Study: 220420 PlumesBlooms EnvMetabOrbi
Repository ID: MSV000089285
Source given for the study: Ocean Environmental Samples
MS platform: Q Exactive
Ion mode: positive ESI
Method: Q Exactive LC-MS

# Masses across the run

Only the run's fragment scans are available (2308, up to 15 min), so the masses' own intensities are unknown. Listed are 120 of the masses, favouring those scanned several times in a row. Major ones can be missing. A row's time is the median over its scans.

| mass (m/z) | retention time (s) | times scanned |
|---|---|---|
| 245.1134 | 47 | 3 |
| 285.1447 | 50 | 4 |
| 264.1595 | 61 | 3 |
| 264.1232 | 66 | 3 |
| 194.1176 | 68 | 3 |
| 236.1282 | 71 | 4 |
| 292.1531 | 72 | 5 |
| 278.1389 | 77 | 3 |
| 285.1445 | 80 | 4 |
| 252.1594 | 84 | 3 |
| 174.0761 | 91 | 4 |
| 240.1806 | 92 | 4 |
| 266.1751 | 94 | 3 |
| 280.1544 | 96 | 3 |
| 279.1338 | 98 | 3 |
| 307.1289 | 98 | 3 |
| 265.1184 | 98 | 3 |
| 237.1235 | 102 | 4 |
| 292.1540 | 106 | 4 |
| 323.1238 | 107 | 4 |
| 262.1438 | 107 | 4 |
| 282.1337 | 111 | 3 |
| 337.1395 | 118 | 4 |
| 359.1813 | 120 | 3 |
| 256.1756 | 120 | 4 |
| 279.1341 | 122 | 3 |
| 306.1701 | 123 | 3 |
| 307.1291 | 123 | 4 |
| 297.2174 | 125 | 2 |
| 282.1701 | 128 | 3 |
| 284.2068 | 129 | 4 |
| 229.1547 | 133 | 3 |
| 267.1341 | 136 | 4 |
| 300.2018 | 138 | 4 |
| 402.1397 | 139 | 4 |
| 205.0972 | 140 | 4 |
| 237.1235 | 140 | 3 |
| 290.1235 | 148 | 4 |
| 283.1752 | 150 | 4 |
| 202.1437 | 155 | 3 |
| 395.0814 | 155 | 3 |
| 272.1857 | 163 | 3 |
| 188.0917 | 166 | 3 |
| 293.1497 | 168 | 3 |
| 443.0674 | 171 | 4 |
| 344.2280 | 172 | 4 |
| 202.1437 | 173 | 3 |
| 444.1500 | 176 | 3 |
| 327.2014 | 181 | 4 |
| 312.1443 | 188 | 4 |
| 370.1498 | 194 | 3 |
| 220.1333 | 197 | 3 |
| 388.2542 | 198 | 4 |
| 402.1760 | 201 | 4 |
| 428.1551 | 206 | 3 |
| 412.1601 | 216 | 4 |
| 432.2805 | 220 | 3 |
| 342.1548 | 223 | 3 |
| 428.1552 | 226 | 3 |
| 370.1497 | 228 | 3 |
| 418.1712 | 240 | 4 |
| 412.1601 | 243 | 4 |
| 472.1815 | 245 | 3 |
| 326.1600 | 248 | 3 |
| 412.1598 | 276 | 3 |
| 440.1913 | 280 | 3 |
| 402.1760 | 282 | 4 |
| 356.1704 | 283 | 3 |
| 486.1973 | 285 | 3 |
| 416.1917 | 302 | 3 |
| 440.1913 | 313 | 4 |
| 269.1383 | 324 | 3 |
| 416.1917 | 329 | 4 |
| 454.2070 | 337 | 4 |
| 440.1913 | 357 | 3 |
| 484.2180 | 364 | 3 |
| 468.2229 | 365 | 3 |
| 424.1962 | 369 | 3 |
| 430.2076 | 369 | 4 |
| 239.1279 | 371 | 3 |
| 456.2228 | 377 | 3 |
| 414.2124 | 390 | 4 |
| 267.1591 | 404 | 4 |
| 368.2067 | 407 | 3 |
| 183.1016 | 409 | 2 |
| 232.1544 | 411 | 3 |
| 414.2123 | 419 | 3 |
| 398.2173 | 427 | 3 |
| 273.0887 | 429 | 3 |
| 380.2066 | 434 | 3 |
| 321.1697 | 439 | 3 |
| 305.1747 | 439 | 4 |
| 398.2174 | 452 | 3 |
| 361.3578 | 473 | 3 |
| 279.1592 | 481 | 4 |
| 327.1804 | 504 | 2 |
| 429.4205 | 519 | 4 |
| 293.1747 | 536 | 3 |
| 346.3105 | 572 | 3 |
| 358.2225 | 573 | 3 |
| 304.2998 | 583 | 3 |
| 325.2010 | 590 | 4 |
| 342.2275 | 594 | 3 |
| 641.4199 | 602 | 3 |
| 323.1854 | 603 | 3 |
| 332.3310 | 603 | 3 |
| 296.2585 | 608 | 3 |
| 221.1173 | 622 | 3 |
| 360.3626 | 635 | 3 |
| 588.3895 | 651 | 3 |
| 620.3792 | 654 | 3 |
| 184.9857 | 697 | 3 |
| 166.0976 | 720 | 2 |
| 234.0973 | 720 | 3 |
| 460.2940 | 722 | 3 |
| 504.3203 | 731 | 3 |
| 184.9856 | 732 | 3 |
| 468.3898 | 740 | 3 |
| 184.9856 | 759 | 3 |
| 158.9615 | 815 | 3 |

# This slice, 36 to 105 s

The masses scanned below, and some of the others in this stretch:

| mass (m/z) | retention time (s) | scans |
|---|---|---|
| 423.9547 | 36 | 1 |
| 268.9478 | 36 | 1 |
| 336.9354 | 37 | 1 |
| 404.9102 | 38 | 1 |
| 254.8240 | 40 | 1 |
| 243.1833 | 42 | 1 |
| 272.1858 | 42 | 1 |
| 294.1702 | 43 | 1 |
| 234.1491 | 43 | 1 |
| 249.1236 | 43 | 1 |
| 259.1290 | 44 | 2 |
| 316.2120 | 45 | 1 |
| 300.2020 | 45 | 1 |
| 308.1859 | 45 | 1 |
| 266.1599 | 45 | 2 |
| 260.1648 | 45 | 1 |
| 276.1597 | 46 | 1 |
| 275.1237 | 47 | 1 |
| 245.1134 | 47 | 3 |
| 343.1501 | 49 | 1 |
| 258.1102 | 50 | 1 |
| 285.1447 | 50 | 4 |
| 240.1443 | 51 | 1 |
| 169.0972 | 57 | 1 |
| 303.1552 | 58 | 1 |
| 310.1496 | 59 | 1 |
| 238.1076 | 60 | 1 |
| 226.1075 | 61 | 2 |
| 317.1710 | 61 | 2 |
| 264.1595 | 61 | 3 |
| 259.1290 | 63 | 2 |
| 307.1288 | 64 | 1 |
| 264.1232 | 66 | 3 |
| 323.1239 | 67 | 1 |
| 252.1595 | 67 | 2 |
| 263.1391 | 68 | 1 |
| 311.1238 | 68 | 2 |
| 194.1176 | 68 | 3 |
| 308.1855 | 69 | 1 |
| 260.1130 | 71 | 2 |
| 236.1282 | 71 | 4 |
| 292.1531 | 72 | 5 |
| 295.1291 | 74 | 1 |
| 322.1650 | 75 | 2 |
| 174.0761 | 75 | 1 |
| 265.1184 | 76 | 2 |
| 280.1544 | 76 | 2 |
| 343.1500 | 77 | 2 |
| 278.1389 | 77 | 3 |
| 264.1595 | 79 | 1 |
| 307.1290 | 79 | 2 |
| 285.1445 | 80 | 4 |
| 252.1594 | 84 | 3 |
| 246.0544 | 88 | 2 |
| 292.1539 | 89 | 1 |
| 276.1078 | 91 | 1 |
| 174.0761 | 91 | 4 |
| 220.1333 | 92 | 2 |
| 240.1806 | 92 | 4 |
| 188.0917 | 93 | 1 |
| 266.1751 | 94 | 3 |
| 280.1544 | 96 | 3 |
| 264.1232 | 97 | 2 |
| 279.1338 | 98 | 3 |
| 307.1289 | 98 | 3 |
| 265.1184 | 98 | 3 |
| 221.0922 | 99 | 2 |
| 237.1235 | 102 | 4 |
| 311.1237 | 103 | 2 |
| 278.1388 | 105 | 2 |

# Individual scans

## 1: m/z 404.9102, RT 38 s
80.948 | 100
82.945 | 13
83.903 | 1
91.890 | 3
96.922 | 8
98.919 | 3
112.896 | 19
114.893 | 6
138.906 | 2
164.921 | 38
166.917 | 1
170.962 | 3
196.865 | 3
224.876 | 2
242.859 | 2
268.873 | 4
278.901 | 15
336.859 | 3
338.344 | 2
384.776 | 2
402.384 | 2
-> Likely inorganic or metal-containing ion.

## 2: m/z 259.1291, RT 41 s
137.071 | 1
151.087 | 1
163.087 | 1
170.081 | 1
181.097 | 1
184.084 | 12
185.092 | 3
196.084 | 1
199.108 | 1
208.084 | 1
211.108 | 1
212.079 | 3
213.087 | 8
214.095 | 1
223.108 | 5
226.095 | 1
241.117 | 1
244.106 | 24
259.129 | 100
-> Ion C11H19N2O5+, likely [M+H]+ of C11H18N2O5; structure open.
Chance of each structure for C11H18N2O5 [M+H]+:
  aplysiapalythine C, CN=C1CC(O)(CO)CC(NCC(=O)O)=C1OC: 0.29
  COC1=C(NC=C(O)CO)CC(O)(CO)CC1=N (in silico): 0.06
  none of these: 0.65
Peaks:
  259.129 = C11H19N2O5+ precursor
  244.106 = C10H16N2O5+•
  223.108 = C11H15N2O3+ (2 H2O lost)
  213.087 = C9H13N2O4+ (C2H6O lost)
  212.079 = C9H12N2O4+•
  211.108 = C10H15N2O3+ (CH4O2 lost)
  199.108 = C9H15N2O3+ (C2H4O2 lost)
  185.092 = C8H13N2O3+ (C3H6O2 lost)
  184.084 = C8H12N2O3+•
  170.081 = C8H12NO3+ (C3H7NO2 lost)
  163.087 = C9H11N2O+
  151.087 = C8H11N2O+

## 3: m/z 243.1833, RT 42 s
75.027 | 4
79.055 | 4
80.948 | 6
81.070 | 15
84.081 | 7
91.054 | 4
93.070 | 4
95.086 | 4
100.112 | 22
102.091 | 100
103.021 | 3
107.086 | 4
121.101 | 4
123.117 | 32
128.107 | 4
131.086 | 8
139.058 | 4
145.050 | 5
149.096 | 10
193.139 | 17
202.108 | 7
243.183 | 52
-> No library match. No formula scored well. By mass alone: 123.117 C9H15+, 102.091 C5H12NO+, 100.112 C6H14N+, 84.081 C5H10N+, 81.070 C6H9+.

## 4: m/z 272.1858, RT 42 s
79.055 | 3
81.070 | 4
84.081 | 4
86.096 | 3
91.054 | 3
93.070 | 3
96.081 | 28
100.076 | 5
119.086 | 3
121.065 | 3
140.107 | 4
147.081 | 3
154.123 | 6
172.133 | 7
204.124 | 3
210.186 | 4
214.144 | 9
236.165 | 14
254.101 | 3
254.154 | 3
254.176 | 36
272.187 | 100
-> Composition C14H26NO4+; not identified further.
Peaks:
  272.187 = C14H26NO4+ precursor
  254.176 = C14H24NO3+ (H2O lost)
  236.165 = C14H22NO2+ (2 H2O lost)
  214.144 = C11H20NO3+ (C3H6O lost)
  210.186 = C13H24NO+ (CH2O3 lost)
  204.124 = C9H18NO4+ (C5H8 lost)
  172.133 = C9H18NO2+
  154.123 = C9H16NO+
  147.081 = C10H11O+
  140.107 = C8H14NO+
  121.065 = C8H9O+
  119.086 = C9H11+
  100.076 = C5H10NO+
  96.081 = C6H10N+
  93.070 = C7H9+
  91.054 = C7H7+
  86.096 = C5H12N+
  84.081 = C5H10N+
  81.070 = C6H9+
  79.055 = C6H7+

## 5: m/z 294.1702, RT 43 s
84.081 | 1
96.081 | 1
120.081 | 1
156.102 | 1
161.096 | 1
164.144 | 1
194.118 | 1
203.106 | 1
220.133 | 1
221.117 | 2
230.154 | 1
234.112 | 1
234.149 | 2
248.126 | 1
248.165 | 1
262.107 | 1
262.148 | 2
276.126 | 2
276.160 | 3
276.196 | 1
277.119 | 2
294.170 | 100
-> Composition C16H24NO4+; not identified further.
Peaks:
  294.170 = C16H24NO4+ precursor
  276.160 = C16H22NO3+ (H2O lost)
  248.165 = C15H22NO2+ (CH2O2 lost)
  234.149 = C14H20NO2+ (C2H4O2 lost)
  234.112 = C13H16NO3+ (C3H8O lost)
  230.154 = C15H20NO+ (CH2O2 + H2O lost)
  221.117 = C13H17O3+ (C3H7NO lost)
  220.133 = C13H18NO2+ (C3H6O2 lost)
  203.106 = C13H15O2+ (C3H9NO2 lost)
  194.118 = C11H16NO2+
  164.144 = C11H18N+
  161.096 = C11H13O+
  156.102 = C8H14NO2+
  120.081 = C8H10N+
  96.081 = C6H10N+
  84.081 = C5H10N+

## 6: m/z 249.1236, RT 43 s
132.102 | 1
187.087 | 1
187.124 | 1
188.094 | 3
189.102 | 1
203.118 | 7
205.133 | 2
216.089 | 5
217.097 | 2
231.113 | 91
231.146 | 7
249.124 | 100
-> Ion C13H17N2O3+, likely [M+H]+ of C13H16N2O3; structure open.
Chance of each structure for C13H16N2O3 [M+H]+:
  Cc1c(N)c(O)c2c(C)c3n(c2c1O)CCC3O: 0.05
  Cc1c(CO)c2c(n1C)C(=O)C=C(N(C)C)C2=O: 0.05
  CC1=C(N2CC2)C(=O)C(CCO)=C(N2CC2)C1=O: 0.03
  none of these: 0.87
Peaks:
  249.124 = C13H17N2O3+ precursor
  231.113 = C13H15N2O2+ (H2O lost)
  203.118 = C12H15N2O+ (CH2O2 lost)

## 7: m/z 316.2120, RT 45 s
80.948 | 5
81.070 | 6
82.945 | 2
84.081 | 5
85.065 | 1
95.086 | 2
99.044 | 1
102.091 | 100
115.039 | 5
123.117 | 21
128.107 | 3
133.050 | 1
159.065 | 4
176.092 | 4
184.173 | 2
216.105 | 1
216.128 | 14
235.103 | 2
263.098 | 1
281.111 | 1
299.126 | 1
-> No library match. Formula candidates: C16H30NO5+, score 0.52. If right, neutral C16H29NO5, [M+H]+. If C16H30NO5+: peaks explained: 123.117 C9H15+, 115.039 C5H7O3+, 102.091 C5H12NO+, 84.081 C5H10N+, 81.070 C6H9+.

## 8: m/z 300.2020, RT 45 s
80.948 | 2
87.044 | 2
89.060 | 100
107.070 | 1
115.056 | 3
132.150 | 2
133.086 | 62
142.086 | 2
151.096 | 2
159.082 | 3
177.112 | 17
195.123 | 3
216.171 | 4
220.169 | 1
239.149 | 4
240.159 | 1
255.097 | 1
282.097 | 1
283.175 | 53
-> C12H26O7, seen as [M+NH4]+; assigned to Hexaethylene glycol, OCCOCCOCCOCCOCCOCCO. Class: Organooxygen compounds.
Chance of each structure for C12H26O7 [M+NH4]+:
  Hexaethylene glycol, OCCOCCOCCOCCOCCOCCO: 0.94
  none of these: 0.06
Peaks:
  283.175 = C12H27O7+ (NH3 lost)
  239.149 = C10H23O6+ (C2H7NO lost)
  133.086 = C6H13O3+
  89.060 = C4H9O2+

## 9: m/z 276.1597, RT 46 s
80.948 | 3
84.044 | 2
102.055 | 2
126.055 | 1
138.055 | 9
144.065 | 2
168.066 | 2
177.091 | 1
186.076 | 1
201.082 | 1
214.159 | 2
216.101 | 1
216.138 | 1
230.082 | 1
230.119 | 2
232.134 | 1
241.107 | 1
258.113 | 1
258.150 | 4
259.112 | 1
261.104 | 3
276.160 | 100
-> Composition C16H22NO3+; not identified further.
Peaks:
  276.160 = C16H22NO3+ precursor
  258.150 = C16H20NO2+ (H2O lost)
  232.134 = C14H18NO2+ (C2H4O lost)
  230.119 = C14H16NO2+ (C2H6O lost)
  216.138 = C14H18NO+ (C2H4O2 lost)
  216.101 = C13H14NO2+ (C3H8O lost)
  214.159 = C15H20N+ (CH2O3 lost)
  177.091 = C11H13O2+ (C5H9NO lost)
  168.066 = C8H10NO3+
  144.065 = C6H10NO3+
  138.055 = C7H8NO2+
  126.055 = C6H8NO2+
  102.055 = C4H8NO2+
  84.044 = C4H6NO+

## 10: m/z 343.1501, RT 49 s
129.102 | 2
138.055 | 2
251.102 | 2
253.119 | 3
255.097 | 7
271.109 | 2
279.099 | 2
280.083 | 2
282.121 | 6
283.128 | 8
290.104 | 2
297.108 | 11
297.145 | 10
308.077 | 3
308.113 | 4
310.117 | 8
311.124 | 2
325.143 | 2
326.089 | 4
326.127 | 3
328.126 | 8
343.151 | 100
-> Ion C15H23N2O7+, likely [M+H]+ of C15H22N2O7; structure open. Class: Carboxylic acids and derivatives.
Peaks:
  343.151 = C15H23N2O7+ precursor
  328.126 = C14H20N2O7+•
  311.124 = C14H19N2O6+ (CH4O lost)
  310.117 = C14H18N2O6+•
  308.113 = C15H18NO6+ (H2O + NH3 lost)
  297.145 = C14H21N2O5+ (CH2O2 lost)
  297.108 = C13H17N2O6+ (C2H6O lost)
  283.128 = C13H19N2O5+ (C2H4O2 lost)
  282.121 = C13H18N2O5+•
  255.097 = C11H15N2O5+ (C4H8O2 lost)
  253.119 = C12H17N2O4+ (C3H6O3 lost)
  251.102 = C12H15N2O4+ (C3H8O3 lost)
  138.055 = C7H8NO2+
  129.102 = C6H13N2O+

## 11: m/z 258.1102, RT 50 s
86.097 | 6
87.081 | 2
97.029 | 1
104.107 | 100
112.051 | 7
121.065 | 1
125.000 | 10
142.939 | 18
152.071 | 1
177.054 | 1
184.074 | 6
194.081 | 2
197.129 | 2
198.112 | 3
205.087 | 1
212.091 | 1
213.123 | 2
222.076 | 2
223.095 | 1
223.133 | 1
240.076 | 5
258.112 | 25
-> Composition C8H21NO6P+; not identified further.
Peaks:
  258.112 = C8H21NO6P+ precursor
  184.074 = C5H15NO4P+ (C3H6O2 lost)
  125.000 = C2H6O4P+
  104.107 = C5H14NO+
  86.097 = C5H12N+

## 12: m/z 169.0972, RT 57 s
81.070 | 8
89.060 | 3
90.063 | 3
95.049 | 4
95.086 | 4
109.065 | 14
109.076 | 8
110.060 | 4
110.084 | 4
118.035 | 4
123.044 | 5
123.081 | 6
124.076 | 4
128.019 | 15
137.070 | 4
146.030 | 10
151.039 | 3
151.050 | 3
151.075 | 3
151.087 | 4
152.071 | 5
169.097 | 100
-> Ion C8H13N2O2+, likely [M+H]+ of C8H12N2O2; structure open.
Peaks:
  169.097 = C8H13N2O2+ precursor
  152.071 = C8H10NO2+ (NH3 lost)
  151.087 = C8H11N2O+ (H2O lost)
  137.070 = C7H9N2O+ (CH4O lost)
  124.076 = C7H10NO+ (CH3NO lost)
  123.044 = C7H7O2+ (CH6N2 lost)
  110.060 = C6H8NO+ (C2H5NO lost)
  109.076 = C6H9N2+ (C2H4O2 lost)
  109.065 = C7H9O+ (CH4N2O lost)
  95.086 = C7H11+ (CH2N2O2 lost)
  95.049 = C6H7O+ (C2H6N2O lost)
  81.070 = C6H9+ (C2H4N2O2 lost)

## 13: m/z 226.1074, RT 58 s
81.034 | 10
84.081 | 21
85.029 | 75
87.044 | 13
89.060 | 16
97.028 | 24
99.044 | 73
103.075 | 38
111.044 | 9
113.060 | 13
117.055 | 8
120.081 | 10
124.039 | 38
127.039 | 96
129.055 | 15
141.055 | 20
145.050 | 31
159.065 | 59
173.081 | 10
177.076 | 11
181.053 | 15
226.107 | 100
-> Ion C11H16NO4+; neutral C11H15NO4, RDBE 5; structure open.
Peaks:
  226.107 = C11H16NO4+ precursor
  173.081 = C8H13O4+ (C3H3N lost)
  159.065 = C7H11O4+ (C4H5N lost)
  145.050 = C6H9O4+ (C5H7N lost)
  141.055 = C7H9O3+ (C4H7NO lost)
  129.055 = C6H9O3+ (C5H7NO lost)
  127.039 = C6H7O3+ (C5H9NO lost)
  124.039 = C6H6NO2+
  120.081 = C8H10N+
  117.055 = C5H9O3+
  113.060 = C6H9O2+
  111.044 = C6H7O2+
  103.075 = C5H11O2+
  99.044 = C5H7O2+
  97.028 = C5H5O2+
  89.060 = C4H9O2+
  87.044 = C4H7O2+
  85.029 = C4H5O2+
  84.081 = C5H10N+
  81.034 = C5H5O+

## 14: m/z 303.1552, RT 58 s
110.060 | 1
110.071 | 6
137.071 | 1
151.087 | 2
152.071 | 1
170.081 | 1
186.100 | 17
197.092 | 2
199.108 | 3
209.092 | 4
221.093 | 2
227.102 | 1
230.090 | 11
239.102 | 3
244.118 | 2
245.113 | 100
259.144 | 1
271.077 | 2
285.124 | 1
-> Best ion formula, uncertain: C13H23N2O6+.
Chance of each structure for C13H22N2O6 [M+H]+:
  Palythinol, COC1=C(NCC(=O)O)CC(O)(CO)CC1=NC(C)CO: 0.45
  none of these: 0.55
Peaks:
  245.113 = C10H17N2O5+ (C3H6O lost)
  230.090 = C9H14N2O5+•

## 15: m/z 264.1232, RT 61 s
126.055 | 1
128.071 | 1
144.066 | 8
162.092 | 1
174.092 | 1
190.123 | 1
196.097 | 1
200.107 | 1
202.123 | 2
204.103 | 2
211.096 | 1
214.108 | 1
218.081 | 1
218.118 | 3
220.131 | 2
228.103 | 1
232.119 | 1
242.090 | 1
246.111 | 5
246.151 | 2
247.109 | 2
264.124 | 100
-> Composition C14H18NO4+; not identified further.
Peaks:
  264.124 = C14H18NO4+ precursor
  228.103 = C14H14NO2+ (2 H2O lost)
  218.118 = C13H16NO2+ (CH2O2 lost)
  218.081 = C12H12NO3+ (C2H6O lost)
  214.108 = C10H16NO4+ (C4H2 lost)
  211.096 = C11H15O4+ (C3H3N lost)
  204.103 = C12H14NO2+ (C2H4O2 lost)
  202.123 = C13H16NO+ (CH2O3 lost)
  200.107 = C13H14NO+ (CH2O2 + H2O lost)
  196.097 = C10H14NO3+ (C4H4O lost)
  190.123 = C12H16NO+ (C2H2O3 lost)
  174.092 = C11H12NO+ (C3H6O3 lost)
  162.092 = C10H12NO+
  144.066 = C6H10NO3+
  128.071 = C6H10NO2+
  126.055 = C6H8NO2+

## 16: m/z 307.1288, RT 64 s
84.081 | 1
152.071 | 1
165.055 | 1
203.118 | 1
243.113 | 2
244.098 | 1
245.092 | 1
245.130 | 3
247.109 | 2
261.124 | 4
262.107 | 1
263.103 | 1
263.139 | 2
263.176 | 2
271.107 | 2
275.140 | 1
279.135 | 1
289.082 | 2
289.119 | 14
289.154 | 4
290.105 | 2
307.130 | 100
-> Composition C15H19N2O5+; not identified further.
Peaks:
  307.130 = C15H19N2O5+ precursor
  289.119 = C15H17N2O4+ (H2O lost)
  279.135 = C14H19N2O4+ (CO lost)
  271.107 = C15H15N2O3+ (2 H2O lost)
  263.139 = C14H19N2O3+ (CO2 lost)
  263.103 = C13H15N2O4+ (C2H4O lost)
  262.107 = C14H16NO4+ (CH3NO lost)
  261.124 = C14H17N2O3+ (CH2O2 lost)
  245.092 = C13H13N2O3+ (C2H6O2 lost)
  244.098 = C14H14NO3+ (CH5NO2 lost)
  243.113 = C14H15N2O2+ (CH2O2 + H2O lost)
  203.118 = C12H15N2O+
  165.055 = C9H9O3+
  152.071 = C8H10NO2+
  84.081 = C5H10N+

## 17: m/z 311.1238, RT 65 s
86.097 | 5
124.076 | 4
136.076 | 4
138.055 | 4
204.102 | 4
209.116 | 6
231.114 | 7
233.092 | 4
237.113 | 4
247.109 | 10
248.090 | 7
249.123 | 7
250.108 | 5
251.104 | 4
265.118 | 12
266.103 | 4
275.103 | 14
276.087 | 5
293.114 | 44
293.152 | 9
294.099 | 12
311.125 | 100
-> Ion C14H19N2O6+, likely [M+H]+ of C14H18N2O6; structure open.
Peaks:
  311.125 = C14H19N2O6+ precursor
  293.114 = C14H17N2O5+ (H2O lost)
  276.087 = C14H14NO5+ (H2O + NH3 lost)
  275.103 = C14H15N2O4+ (2 H2O lost)
  266.103 = C13H16NO5+ (CH3NO lost)
  265.118 = C13H17N2O4+ (CH2O2 lost)
  250.108 = C13H16NO4+ (CH3NO2 lost)
  249.123 = C13H17N2O3+ (CH2O3 lost)
  247.109 = C13H15N2O3+ (CH2O2 + H2O lost)
  237.113 = C13H17O4+ (CH2N2O2 lost)
  233.092 = C12H13N2O3+ (C2H6O3 lost)
  231.114 = C13H15N2O2+ (CH4O4 lost)
  204.102 = C12H14NO2+
  138.055 = C7H8NO2+
  136.076 = C8H10NO+
  124.076 = C7H10NO+
  86.097 = C5H12N+

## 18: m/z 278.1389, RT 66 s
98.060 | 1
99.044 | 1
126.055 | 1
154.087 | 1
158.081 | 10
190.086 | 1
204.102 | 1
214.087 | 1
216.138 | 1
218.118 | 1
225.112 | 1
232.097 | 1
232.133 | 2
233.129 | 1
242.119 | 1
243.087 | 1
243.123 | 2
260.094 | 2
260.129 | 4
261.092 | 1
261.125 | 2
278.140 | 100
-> Composition C15H20NO4+; not identified further.
Peaks:
  278.140 = C15H20NO4+ precursor
  260.129 = C15H18NO3+ (H2O lost)
  232.133 = C14H18NO2+ (CH2O2 lost)
  232.097 = C13H14NO3+ (C2H6O lost)
  225.112 = C12H17O4+ (C3H3N lost)
  218.118 = C13H16NO2+ (C2H4O2 lost)
  216.138 = C14H18NO+ (CH2O3 lost)
  214.087 = C13H12NO2+
  204.102 = C12H14NO2+ (C3H6O2 lost)
  190.086 = C11H12NO2+ (C4H8O2 lost)
  158.081 = C7H12NO3+
  154.087 = C8H12NO2+
  126.055 = C6H8NO2+
  99.044 = C5H7O2+
  98.060 = C5H8NO+

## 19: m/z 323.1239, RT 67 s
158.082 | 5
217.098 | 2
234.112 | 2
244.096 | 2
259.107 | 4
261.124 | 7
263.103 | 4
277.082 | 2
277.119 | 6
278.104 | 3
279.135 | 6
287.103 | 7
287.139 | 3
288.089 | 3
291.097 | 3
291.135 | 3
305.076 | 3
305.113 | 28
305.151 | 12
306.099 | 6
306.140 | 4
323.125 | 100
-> Composition C15H19N2O6+; not identified further.
Peaks:
  323.125 = C15H19N2O6+ precursor
  305.113 = C15H17N2O5+ (H2O lost)
  291.097 = C14H15N2O5+ (CH4O lost)
  287.103 = C15H15N2O4+ (2 H2O lost)
  279.135 = C14H19N2O4+ (CO2 lost)
  277.119 = C14H17N2O4+ (CH2O2 lost)
  277.082 = C13H13N2O5+ (C2H6O lost)
  263.103 = C13H15N2O4+ (C2H4O2 lost)
  261.124 = C14H17N2O3+ (CH2O3 lost)
  259.107 = C14H15N2O3+ (CH2O2 + H2O lost)
  244.096 = C14H14NO3+ (CH5NO3 lost)
  234.112 = C13H16NO3+ (C2H3NO3 lost)
  158.082 = C7H12NO3+

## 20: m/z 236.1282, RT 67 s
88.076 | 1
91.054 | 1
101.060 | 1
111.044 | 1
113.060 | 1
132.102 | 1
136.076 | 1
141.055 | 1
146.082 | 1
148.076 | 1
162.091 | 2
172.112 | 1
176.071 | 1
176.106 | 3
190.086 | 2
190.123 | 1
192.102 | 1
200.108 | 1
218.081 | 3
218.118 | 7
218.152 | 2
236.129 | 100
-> Composition C13H18NO3+; not identified further.
Peaks:
  236.129 = C13H18NO3+ precursor
  218.118 = C13H16NO2+ (H2O lost)
  200.108 = C13H14NO+ (2 H2O lost)
  192.102 = C11H14NO2+ (C2H4O lost)
  190.123 = C12H16NO+ (CH2O2 lost)
  190.086 = C11H12NO2+ (C2H6O lost)
  176.106 = C11H14NO+ (C2H4O2 lost)
  176.071 = C10H10NO2+ (C3H8O lost)
  172.112 = C12H14N+ (CH2O2 + H2O lost)
  162.091 = C10H12NO+ (C3H6O2 lost)
  148.076 = C9H10NO+ (C4H8O2 lost)
  146.082 = C6H12NO3+ (C7H6 lost)
  141.055 = C7H9O3+ (C6H9N lost)
  136.076 = C8H10NO+
  132.102 = C6H14NO2+
  113.060 = C6H9O2+
  111.044 = C6H7O2+
  101.060 = C5H9O2+
  91.054 = C7H7+
  88.076 = C4H10NO+

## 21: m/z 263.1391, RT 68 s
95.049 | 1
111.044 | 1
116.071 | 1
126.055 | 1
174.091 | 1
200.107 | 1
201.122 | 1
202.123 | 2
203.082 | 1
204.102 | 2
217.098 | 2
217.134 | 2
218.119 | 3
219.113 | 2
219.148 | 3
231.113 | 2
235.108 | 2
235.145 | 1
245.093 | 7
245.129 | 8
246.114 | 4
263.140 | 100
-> Composition C14H19N2O3+; not identified further.
Peaks:
  263.140 = C14H19N2O3+ precursor
  245.129 = C14H17N2O2+ (H2O lost)
  235.145 = C13H19N2O2+ (CO lost)
  235.108 = C12H15N2O3+ (C2H4 lost)
  231.113 = C13H15N2O2+ (CH4O lost)
  219.113 = C12H15N2O2+ (C2H4O lost)
  217.134 = C13H17N2O+ (CH2O2 lost)
  217.098 = C12H13N2O2+ (C2H6O lost)
  204.102 = C12H14NO2+ (C2H5NO lost)
  203.082 = C11H11N2O2+ (C3H8O lost)
  202.123 = C13H16NO+ (CH3NO2 lost)
  200.107 = C13H14NO+ (CH5NO2 lost)
  174.091 = C11H12NO+ (C3H7NO2 lost)
  126.055 = C6H8NO2+
  116.071 = C5H10NO2+
  111.044 = C6H7O2+
  95.049 = C6H7O+

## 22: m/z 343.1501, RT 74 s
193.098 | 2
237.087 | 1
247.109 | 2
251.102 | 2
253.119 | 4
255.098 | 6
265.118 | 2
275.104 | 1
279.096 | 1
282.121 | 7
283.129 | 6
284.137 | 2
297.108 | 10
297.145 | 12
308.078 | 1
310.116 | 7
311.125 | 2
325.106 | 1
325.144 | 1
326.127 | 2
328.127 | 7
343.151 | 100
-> Ion C15H23N2O7+, likely [M+H]+ of C15H22N2O7; structure open. Class: Carboxylic acids and derivatives.
Peaks:
  343.151 = C15H23N2O7+ precursor
  328.127 = C14H20N2O7+•
  311.125 = C14H19N2O6+ (CH4O lost)
  310.116 = C14H18N2O6+•
  297.145 = C14H21N2O5+ (CH2O2 lost)
  297.108 = C13H17N2O6+ (C2H6O lost)
  284.137 = C13H20N2O5+•
  283.129 = C13H19N2O5+ (C2H4O2 lost)
  282.121 = C13H18N2O5+•
  275.104 = C14H15N2O4+
  265.118 = C13H17N2O4+ (C2H6O3 lost)
  255.098 = C11H15N2O5+ (C4H8O2 lost)
  253.119 = C12H17N2O4+ (C3H6O3 lost)
  251.102 = C12H15N2O4+ (C3H8O3 lost)
  247.109 = C13H15N2O3+
  237.087 = C11H13N2O4+
  193.098 = C10H13N2O2+

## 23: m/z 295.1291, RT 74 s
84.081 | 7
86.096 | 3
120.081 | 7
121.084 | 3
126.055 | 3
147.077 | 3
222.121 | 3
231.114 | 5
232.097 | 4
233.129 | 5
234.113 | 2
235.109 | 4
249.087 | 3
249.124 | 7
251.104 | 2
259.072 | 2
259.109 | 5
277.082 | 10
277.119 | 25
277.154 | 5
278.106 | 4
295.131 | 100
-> Composition C14H19N2O5+; not identified further.
Peaks:
  295.131 = C14H19N2O5+ precursor
  277.119 = C14H17N2O4+ (H2O lost)
  251.104 = C12H15N2O4+ (C2H4O lost)
  249.124 = C13H17N2O3+ (CH2O2 lost)
  249.087 = C12H13N2O4+ (C2H6O lost)
  235.109 = C12H15N2O3+ (C2H4O2 lost)
  234.113 = C13H16NO3+ (CH3NO2 lost)
  233.129 = C13H17N2O2+ (CH2O3 lost)
  232.097 = C13H14NO3+ (CH5NO2 lost)
  147.077 = C5H11N2O3+
  126.055 = C6H8NO2+
  120.081 = C8H10N+
  86.096 = C5H12N+
  84.081 = C5H10N+

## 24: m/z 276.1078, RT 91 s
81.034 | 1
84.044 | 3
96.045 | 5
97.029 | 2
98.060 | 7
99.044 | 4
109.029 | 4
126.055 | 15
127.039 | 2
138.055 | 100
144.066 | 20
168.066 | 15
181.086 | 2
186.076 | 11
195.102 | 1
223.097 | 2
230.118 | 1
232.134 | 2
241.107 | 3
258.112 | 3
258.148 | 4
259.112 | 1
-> Composition C11H18NO7+; not identified further. Class: Organooxygen compounds.
Peaks:
  186.076 = C8H12NO4+ (C3H6O3 lost)
  168.066 = C8H10NO3+
  144.066 = C6H10NO3+
  138.055 = C7H8NO2+
  126.055 = C6H8NO2+
  98.060 = C5H8NO+
  96.045 = C5H6NO+

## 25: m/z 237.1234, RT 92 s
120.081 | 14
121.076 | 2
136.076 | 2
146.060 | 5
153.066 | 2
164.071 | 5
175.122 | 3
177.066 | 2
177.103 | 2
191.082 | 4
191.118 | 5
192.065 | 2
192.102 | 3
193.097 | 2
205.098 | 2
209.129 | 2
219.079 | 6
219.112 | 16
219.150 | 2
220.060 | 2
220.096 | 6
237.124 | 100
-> Composition C12H17N2O3+; not identified further.
Peaks:
  237.124 = C12H17N2O3+ precursor
  220.096 = C12H14NO3+ (NH3 lost)
  219.112 = C12H15N2O2+ (H2O lost)
  209.129 = C11H17N2O2+ (CO lost)
  205.098 = C11H13N2O2+ (CH4O lost)
  193.097 = C10H13N2O2+ (C2H4O lost)
  192.102 = C11H14NO2+ (CH3NO lost)
  192.065 = C10H10NO3+ (C2H7N lost)
  191.118 = C11H15N2O+ (CH2O2 lost)
  191.082 = C10H11N2O2+ (C2H6O lost)
  177.103 = C10H13N2O+ (C2H4O2 lost)
  177.066 = C9H9N2O2+ (C3H8O lost)
  175.122 = C11H15N2+ (CH2O3 lost)
  164.071 = C9H10NO2+ (C3H7NO lost)
  153.066 = C7H9N2O2+ (C5H8O lost)
  146.060 = C9H8NO+ (C3H9NO2 lost)
  136.076 = C8H10NO+
  121.076 = C7H9N2+
  120.081 = C8H10N+

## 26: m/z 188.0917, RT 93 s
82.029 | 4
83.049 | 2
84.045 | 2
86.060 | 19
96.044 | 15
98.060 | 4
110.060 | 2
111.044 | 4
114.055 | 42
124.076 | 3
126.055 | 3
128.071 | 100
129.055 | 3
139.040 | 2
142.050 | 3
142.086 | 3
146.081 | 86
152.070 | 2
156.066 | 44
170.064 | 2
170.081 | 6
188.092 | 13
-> Composition C8H14NO4+; not identified further. Class: Organooxygen compounds.
Peaks:
  188.092 = C8H14NO4+ precursor
  170.081 = C8H12NO3+ (H2O lost)
  156.066 = C7H10NO3+ (CH4O lost)
  146.081 = C6H12NO3+ (C2H2O lost)
  128.071 = C6H10NO2+ (C2H4O2 lost)
  114.055 = C5H8NO2+ (C3H6O2 lost)
  111.044 = C6H7O2+ (C2H7NO2 lost)
  96.044 = C5H6NO+ (C3H8O3 lost)
  86.060 = C4H8NO+
  82.029 = C4H4NO+

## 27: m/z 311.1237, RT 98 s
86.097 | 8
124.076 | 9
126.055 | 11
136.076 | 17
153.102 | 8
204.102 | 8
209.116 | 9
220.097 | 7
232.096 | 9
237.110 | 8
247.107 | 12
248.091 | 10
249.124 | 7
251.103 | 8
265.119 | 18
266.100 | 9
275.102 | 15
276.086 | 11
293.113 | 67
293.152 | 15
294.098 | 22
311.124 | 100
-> Ion C14H19N2O6+, likely [M+H]+ of C14H18N2O6; structure open.
Peaks:
  311.124 = C14H19N2O6+ precursor
  294.098 = C14H16NO6+ (NH3 lost)
  293.113 = C14H17N2O5+ (H2O lost)
  276.086 = C14H14NO5+ (H2O + NH3 lost)
  275.102 = C14H15N2O4+ (2 H2O lost)
  265.119 = C13H17N2O4+ (CH2O2 lost)
  251.103 = C12H15N2O4+ (C2H4O2 lost)
  249.124 = C13H17N2O3+ (CH2O3 lost)
  247.107 = C13H15N2O3+ (CH2O2 + H2O lost)
  232.096 = C13H14NO3+ (CH5NO3 lost)
  220.097 = C12H14NO3+ (C2H5NO3 lost)
  204.102 = C12H14NO2+
  153.102 = C8H13N2O+
  136.076 = C8H10NO+
  126.055 = C6H8NO2+
  124.076 = C7H10NO+
  86.097 = C5H12N+

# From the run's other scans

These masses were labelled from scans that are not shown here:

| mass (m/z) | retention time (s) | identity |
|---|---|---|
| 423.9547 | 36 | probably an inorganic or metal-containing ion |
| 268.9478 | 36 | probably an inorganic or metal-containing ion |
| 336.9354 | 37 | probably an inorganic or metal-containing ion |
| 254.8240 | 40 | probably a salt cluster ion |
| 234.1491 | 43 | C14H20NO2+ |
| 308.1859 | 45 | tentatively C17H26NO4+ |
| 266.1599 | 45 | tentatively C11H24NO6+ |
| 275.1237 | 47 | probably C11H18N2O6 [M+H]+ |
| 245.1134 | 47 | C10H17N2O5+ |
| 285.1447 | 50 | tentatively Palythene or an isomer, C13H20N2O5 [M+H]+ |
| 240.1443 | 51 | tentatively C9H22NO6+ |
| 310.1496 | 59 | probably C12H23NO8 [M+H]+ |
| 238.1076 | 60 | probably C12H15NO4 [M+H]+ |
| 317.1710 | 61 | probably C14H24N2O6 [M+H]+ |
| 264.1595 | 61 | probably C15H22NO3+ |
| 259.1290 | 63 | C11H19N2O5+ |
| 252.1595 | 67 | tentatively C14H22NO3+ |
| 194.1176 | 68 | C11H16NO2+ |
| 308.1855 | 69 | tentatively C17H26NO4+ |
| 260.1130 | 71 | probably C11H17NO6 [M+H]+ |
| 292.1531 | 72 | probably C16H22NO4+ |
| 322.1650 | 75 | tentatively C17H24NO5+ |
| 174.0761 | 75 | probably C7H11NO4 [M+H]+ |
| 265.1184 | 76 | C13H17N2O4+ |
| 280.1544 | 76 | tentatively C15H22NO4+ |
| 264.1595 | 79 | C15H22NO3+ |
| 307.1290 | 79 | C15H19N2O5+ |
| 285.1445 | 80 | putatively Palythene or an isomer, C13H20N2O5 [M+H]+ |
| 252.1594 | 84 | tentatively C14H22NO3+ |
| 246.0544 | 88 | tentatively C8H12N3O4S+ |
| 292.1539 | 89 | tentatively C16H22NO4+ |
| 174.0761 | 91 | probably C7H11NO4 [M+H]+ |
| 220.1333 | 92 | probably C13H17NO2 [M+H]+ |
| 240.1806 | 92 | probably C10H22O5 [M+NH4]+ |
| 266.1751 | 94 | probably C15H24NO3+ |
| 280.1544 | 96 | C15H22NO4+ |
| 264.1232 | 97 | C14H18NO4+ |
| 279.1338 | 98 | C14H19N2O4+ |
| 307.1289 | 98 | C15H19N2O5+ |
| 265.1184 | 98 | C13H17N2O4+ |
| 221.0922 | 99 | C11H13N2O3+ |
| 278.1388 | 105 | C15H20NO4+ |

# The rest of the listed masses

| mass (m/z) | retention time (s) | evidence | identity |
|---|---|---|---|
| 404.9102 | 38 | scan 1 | probably an inorganic or metal-containing ion |
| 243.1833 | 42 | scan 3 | unknown |
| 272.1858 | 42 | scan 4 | C14H26NO4+ |
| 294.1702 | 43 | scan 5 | C16H24NO4+ |
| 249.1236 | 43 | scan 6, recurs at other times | probably C13H16N2O3 [M+H]+ (perhaps background, or a peak's tail) |
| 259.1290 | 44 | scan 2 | probably C11H18N2O5 [M+H]+ |
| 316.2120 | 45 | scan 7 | unknown |
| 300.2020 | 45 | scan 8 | Hexaethylene glycol, C12H26O7 [M+NH4]+, usually a lab contaminant |
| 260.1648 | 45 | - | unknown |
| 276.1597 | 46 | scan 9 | C16H22NO3+ |
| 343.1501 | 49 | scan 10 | probably C15H22N2O7 [M+H]+ |
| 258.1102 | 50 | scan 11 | C8H21NO6P+ |
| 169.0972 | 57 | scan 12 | probably C8H12N2O2 [M+H]+ |
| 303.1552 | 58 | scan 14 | tentatively C13H23N2O6+ |
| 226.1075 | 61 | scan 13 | C11H16NO4+ |
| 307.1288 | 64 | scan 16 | C15H19N2O5+ |
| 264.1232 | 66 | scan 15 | C14H18NO4+ |
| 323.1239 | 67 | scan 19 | C15H19N2O6+ |
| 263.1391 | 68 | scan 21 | C14H19N2O3+ |
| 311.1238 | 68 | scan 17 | probably C14H18N2O6 [M+H]+ |
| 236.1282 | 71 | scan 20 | C13H18NO3+ |
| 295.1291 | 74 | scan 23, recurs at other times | C14H19N2O5+ (perhaps background, or a peak's tail) |
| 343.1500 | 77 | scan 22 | probably C15H22N2O7 [M+H]+ |
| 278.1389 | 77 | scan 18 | C15H20NO4+ |
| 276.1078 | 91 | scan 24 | C11H18NO7+ |
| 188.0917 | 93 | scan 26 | C8H14NO4+ |
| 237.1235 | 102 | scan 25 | C12H17N2O3+ |
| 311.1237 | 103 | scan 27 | probably C14H18N2O6 [M+H]+ |